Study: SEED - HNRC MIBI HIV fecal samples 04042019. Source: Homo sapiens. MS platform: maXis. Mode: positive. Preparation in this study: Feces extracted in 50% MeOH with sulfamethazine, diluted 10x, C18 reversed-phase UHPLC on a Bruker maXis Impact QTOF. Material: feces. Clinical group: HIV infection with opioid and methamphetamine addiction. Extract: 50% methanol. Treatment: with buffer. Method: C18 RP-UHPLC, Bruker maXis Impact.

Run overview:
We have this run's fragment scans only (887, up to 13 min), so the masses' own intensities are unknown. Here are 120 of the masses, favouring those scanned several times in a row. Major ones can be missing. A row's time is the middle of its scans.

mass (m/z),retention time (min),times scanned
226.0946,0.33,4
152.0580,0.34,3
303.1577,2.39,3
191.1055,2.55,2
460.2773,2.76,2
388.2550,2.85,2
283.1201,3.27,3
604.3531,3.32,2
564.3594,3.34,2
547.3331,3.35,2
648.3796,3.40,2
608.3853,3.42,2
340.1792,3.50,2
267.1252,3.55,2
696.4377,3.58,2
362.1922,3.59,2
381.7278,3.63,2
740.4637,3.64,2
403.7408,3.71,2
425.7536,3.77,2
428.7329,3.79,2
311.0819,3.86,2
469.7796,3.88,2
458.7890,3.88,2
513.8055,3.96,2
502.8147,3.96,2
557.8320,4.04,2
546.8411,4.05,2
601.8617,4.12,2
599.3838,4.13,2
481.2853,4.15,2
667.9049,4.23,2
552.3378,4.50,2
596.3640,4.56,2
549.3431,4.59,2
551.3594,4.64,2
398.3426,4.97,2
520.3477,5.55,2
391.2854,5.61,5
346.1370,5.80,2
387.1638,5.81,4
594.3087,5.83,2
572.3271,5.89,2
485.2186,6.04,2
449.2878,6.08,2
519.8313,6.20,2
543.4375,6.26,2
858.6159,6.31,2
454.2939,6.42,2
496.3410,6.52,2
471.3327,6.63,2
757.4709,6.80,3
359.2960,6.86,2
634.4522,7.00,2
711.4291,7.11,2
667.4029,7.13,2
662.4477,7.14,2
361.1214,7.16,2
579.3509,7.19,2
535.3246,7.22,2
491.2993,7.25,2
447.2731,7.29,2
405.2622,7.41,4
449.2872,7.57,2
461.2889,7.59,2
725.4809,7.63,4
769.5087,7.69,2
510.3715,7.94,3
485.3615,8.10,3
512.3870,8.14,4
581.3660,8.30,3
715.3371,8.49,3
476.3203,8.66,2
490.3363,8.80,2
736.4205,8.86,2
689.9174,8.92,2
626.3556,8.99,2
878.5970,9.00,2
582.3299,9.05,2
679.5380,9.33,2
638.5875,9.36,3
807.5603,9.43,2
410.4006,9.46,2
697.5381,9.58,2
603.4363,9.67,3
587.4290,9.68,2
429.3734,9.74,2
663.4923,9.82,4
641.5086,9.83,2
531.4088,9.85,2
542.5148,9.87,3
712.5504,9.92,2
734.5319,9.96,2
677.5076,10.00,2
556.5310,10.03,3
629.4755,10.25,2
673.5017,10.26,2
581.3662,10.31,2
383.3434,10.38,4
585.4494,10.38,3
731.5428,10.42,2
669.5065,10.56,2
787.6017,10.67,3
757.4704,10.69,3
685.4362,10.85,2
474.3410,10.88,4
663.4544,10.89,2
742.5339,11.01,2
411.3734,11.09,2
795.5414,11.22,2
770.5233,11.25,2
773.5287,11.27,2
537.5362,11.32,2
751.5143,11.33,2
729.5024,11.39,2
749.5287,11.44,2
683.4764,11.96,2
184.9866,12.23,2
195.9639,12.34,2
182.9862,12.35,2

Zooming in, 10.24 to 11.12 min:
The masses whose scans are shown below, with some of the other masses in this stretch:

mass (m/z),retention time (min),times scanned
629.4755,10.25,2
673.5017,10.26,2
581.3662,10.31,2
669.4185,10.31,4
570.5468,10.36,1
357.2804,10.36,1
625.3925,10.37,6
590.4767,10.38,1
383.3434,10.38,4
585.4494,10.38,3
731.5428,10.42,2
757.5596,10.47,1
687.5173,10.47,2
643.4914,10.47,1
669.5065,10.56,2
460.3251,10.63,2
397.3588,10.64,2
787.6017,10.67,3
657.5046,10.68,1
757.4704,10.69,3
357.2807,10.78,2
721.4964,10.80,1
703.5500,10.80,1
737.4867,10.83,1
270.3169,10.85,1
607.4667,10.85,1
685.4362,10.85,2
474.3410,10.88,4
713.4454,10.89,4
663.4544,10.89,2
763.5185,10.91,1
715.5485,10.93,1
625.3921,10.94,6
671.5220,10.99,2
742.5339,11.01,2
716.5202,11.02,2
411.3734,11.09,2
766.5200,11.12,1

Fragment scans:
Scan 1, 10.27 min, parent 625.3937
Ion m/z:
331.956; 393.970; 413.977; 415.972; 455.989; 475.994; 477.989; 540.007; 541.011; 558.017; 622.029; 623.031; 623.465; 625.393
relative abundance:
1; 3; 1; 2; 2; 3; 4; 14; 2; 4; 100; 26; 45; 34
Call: Tentative composition C32H58NaO10+. Another ion of the same compound would help confirm this. Some main peaks are unassigned, so the spectrum may be mixed.

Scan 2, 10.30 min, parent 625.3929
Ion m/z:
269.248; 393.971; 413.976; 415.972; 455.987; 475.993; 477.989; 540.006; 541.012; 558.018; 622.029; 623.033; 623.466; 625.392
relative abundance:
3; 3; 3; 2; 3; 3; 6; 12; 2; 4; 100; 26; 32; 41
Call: Tentative composition C32H58NaO10+. Another ion of the same compound would help confirm this. Some main peaks are unassigned, so the spectrum may be mixed.

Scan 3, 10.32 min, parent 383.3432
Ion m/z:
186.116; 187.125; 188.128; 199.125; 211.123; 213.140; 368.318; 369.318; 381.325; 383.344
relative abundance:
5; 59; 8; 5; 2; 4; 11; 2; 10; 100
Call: Tentative composition C26H43N2+.
Peaks:
187.125 C12H15N2+
199.125 C13H15N2+
213.140 C14H17N2+
383.344 C26H43N2+ (precursor)

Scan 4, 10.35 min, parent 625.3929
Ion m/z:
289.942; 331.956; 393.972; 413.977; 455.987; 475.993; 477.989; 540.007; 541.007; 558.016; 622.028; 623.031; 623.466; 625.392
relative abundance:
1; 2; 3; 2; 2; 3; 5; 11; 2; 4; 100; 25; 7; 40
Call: Tentative composition C32H58NaO10+. Another ion of the same compound would help confirm this. Some main peaks are unassigned, so the spectrum may be mixed.

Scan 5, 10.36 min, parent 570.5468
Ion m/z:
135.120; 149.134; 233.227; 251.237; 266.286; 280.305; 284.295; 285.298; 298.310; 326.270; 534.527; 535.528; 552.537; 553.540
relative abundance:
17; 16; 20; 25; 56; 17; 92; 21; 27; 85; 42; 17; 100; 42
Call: Ion C35H72NO4+, likely [M+H]+ of C35H71NO4; structure open. Likely class: Sphingolipids.
Peaks:
149.134 C11H17+
233.227 C17H29+
266.286 C18H36N+
284.295 C18H38NO+
534.527 C35H68NO2+ (2 H2O lost)
552.537 C35H70NO3+ (H2O lost)

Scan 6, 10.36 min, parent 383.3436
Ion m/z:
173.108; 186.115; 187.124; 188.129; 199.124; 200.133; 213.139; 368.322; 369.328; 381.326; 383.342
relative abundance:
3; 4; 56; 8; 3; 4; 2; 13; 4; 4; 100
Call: Tentative composition C26H43N2+.
Peaks:
173.108 C11H13N2+
187.124 C12H15N2+
199.124 C13H15N2+
213.139 C14H17N2+
368.322 C25H40N2+•
383.342 C26H43N2+ (precursor)

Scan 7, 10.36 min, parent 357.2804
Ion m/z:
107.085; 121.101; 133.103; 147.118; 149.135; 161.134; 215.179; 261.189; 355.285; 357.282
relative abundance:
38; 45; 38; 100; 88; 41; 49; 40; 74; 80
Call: Composition C24H37O2+; not identified further. Likely class: Steroids and steroid derivatives.
Peaks:
107.085 C8H11+
121.101 C9H13+
133.103 C10H13+
147.118 C11H15+
149.135 C11H17+
161.134 C12H17+
357.282 C24H37O2+ (precursor)

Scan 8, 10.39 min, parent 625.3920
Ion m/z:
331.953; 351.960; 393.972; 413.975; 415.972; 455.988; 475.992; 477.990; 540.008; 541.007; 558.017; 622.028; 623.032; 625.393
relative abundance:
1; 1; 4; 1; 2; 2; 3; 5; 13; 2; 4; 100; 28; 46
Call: Composition C32H58NaO10+; not identified further. Another ion of the same compound would help confirm this. Some main peaks are unassigned, so the spectrum may be mixed.

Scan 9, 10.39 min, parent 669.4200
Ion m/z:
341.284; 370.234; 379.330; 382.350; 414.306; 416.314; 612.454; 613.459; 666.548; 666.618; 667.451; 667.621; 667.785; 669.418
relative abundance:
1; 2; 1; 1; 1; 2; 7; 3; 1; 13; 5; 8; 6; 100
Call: Composition C34H62NaO11+; not identified further. Another ion of the same compound would help confirm this.

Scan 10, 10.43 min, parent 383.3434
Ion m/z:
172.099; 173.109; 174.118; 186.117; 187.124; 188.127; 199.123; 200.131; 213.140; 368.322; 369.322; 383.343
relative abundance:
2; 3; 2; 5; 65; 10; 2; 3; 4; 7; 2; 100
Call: Tentative composition C26H43N2+.
Peaks:
173.109 C11H13N2+
187.124 C12H15N2+
213.140 C14H17N2+
368.322 C25H40N2+•
383.343 C26H43N2+ (precursor)

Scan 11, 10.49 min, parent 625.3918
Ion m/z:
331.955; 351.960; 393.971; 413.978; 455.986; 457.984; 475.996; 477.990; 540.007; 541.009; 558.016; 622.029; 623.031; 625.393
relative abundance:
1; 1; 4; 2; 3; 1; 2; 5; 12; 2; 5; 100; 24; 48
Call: Composition C32H58NaO10+; not identified further. Another ion of the same compound would help confirm this. Some main peaks are unassigned, so the spectrum may be mixed.

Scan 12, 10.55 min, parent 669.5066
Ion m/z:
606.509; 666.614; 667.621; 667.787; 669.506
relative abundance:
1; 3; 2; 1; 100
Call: Likely inorganic or metal-containing ion. This scan alone may not settle the call.

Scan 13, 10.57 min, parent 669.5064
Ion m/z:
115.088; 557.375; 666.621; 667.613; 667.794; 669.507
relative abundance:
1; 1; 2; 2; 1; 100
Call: Likely inorganic or metal-containing ion. This scan alone may not settle the call.

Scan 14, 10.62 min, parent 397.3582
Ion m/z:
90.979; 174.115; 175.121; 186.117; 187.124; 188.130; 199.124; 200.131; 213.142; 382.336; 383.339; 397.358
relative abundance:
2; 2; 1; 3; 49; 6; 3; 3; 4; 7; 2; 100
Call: Formula candidates: C27H45N2+, score 0.67. If right, neutral C27H44N2, [M+H]+. If C27H45N2+: fragment formulas: 199.124 C13H15N2+, 187.124 C12H15N2+.

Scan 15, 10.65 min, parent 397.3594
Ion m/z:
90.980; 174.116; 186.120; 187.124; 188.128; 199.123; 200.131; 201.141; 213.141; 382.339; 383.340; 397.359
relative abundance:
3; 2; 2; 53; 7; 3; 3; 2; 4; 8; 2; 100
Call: Formula candidates: C27H45N2+, score 0.67. If right, neutral C27H44N2, [M+H]+. If C27H45N2+: peaks explained: 213.141 C14H17N2+, 199.123 C13H15N2+, 187.124 C12H15N2+.

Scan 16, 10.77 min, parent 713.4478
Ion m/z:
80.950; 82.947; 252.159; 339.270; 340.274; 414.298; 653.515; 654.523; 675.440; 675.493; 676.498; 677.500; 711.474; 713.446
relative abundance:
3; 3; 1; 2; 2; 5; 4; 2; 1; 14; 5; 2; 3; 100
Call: Tentative composition C36H66NaO12+. Another ion of the same compound would help confirm this.

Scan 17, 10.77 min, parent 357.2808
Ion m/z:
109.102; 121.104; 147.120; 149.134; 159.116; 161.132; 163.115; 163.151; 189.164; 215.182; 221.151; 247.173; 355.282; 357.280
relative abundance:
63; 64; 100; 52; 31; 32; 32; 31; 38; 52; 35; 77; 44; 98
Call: Composition C24H37O2+; not identified further.

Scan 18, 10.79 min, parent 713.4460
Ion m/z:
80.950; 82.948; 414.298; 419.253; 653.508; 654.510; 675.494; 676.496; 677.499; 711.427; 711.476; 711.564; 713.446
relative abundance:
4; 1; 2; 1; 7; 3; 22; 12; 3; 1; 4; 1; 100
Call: Tentative composition C36H66NaO12+. Another ion of the same compound would help confirm this.

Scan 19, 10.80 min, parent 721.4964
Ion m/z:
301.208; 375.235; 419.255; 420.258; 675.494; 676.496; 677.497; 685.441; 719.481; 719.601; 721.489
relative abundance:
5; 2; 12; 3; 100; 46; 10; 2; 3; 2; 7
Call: Losses from the precursor: CH2O2 to 675.494. Formula candidates: C47H65N2O4+, score 0.14.

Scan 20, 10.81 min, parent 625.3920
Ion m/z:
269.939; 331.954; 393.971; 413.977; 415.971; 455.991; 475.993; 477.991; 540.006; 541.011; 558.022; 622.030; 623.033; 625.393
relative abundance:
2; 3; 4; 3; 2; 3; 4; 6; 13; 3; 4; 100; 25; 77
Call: Composition C32H58NaO10+; not identified further. Another ion of the same compound would help confirm this. Some main peaks are unassigned, so the spectrum may be mixed.

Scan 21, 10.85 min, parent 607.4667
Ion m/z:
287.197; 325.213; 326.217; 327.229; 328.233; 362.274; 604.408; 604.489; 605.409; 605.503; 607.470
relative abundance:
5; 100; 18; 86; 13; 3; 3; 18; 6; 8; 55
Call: Tentative composition C38H64NaO4+. This scan alone may not settle the call.

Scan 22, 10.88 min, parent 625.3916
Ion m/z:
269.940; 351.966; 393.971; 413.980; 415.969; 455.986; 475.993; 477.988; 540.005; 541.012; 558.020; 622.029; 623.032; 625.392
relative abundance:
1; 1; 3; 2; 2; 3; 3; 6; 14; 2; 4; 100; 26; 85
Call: Composition C32H58NaO10+; not identified further. Another ion of the same compound would help confirm this. Some main peaks are unassigned, so the spectrum may be mixed.

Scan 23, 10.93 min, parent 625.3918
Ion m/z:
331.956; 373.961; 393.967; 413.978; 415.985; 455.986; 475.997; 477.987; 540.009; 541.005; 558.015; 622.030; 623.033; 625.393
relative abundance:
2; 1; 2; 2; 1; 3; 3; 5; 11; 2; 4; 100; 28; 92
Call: Composition C32H58NaO10+; not identified further. Another ion of the same compound would help confirm this. Some main peaks are unassigned, so the spectrum may be mixed.

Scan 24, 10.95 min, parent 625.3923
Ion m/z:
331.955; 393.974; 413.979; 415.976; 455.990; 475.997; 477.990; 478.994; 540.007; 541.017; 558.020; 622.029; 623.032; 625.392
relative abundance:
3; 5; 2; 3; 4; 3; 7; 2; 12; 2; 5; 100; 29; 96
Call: Composition C32H58NaO10+; not identified further. Another ion of the same compound would help confirm this. Some main peaks are unassigned, so the spectrum may be mixed.

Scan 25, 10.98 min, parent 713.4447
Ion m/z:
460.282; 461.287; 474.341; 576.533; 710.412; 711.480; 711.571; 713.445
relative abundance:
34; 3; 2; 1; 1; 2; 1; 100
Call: Tentative composition C36H66NaO12+. Another ion of the same compound would help confirm this.

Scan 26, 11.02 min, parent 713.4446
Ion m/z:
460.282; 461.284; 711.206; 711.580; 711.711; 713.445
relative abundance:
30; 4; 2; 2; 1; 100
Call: Tentative composition C36H66NaO12+. Another ion of the same compound would help confirm this.

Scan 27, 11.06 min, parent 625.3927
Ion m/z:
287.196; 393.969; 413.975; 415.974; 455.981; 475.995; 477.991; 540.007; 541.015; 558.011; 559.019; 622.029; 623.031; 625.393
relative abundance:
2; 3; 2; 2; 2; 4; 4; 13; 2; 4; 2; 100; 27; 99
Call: Composition C32H58NaO10+; not identified further. Another ion of the same compound would help confirm this. Some main peaks are unassigned, so the spectrum may be mixed.

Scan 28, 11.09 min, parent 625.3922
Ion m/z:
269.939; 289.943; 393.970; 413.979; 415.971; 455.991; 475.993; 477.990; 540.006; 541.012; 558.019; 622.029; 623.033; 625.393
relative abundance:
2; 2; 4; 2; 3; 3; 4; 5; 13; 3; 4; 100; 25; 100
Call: Composition C32H58NaO10+; not identified further. Another ion of the same compound would help confirm this. Some main peaks are unassigned, so the spectrum may be mixed.

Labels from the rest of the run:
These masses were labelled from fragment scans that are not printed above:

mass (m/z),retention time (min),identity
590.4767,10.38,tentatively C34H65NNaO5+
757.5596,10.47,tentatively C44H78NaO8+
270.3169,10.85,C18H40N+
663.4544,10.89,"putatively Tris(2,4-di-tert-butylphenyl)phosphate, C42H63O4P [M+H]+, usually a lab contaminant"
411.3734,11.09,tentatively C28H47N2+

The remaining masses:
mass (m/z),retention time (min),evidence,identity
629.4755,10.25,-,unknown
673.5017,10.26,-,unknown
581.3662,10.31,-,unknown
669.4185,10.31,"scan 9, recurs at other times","probably C34H62NaO11+ (perhaps background, or a peak's tail)"
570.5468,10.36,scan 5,probably C35H71NO4 [M+H]+
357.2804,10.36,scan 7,C24H37O2+
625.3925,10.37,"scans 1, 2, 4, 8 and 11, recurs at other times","tentatively C32H58NaO10+ (the spectrum may be mixed) (perhaps background, or a peak's tail)"
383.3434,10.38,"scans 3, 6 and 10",tentatively C26H43N2+
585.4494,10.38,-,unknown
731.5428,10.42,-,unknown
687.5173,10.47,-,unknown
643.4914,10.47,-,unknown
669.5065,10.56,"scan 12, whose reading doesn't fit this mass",unknown
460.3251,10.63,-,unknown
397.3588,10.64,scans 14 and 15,unknown
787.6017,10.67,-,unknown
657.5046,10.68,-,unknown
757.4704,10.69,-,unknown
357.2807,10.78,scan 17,probably C24H37O2+
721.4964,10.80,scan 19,unknown
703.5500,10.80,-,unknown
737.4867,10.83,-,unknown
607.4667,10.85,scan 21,tentatively C38H64NaO4+
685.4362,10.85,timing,"probably [M+Na]+ of the molecule that gives 663.4544 (putatively Tris(2,4-di-tert-butylphenyl)phosphate), usually a lab contaminant"
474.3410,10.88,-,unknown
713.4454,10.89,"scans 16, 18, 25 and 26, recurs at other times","tentatively C36H66NaO12+ (perhaps background, or a peak's tail)"
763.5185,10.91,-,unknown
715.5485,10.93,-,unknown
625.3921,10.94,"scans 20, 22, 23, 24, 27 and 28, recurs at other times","probably C32H58NaO10+ (the spectrum may be mixed) (perhaps background, or a peak's tail)"
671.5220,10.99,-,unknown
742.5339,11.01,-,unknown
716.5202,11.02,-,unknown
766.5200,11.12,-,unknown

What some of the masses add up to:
- At 10.89 min, 2 masses probably come from one molecule, putatively Tris(2,4-di-tert-butylphenyl)phosphate (C42H63O4P), usually a lab contaminant: 663.4544 [M+H]+ and 685.4362 [M+Na]+.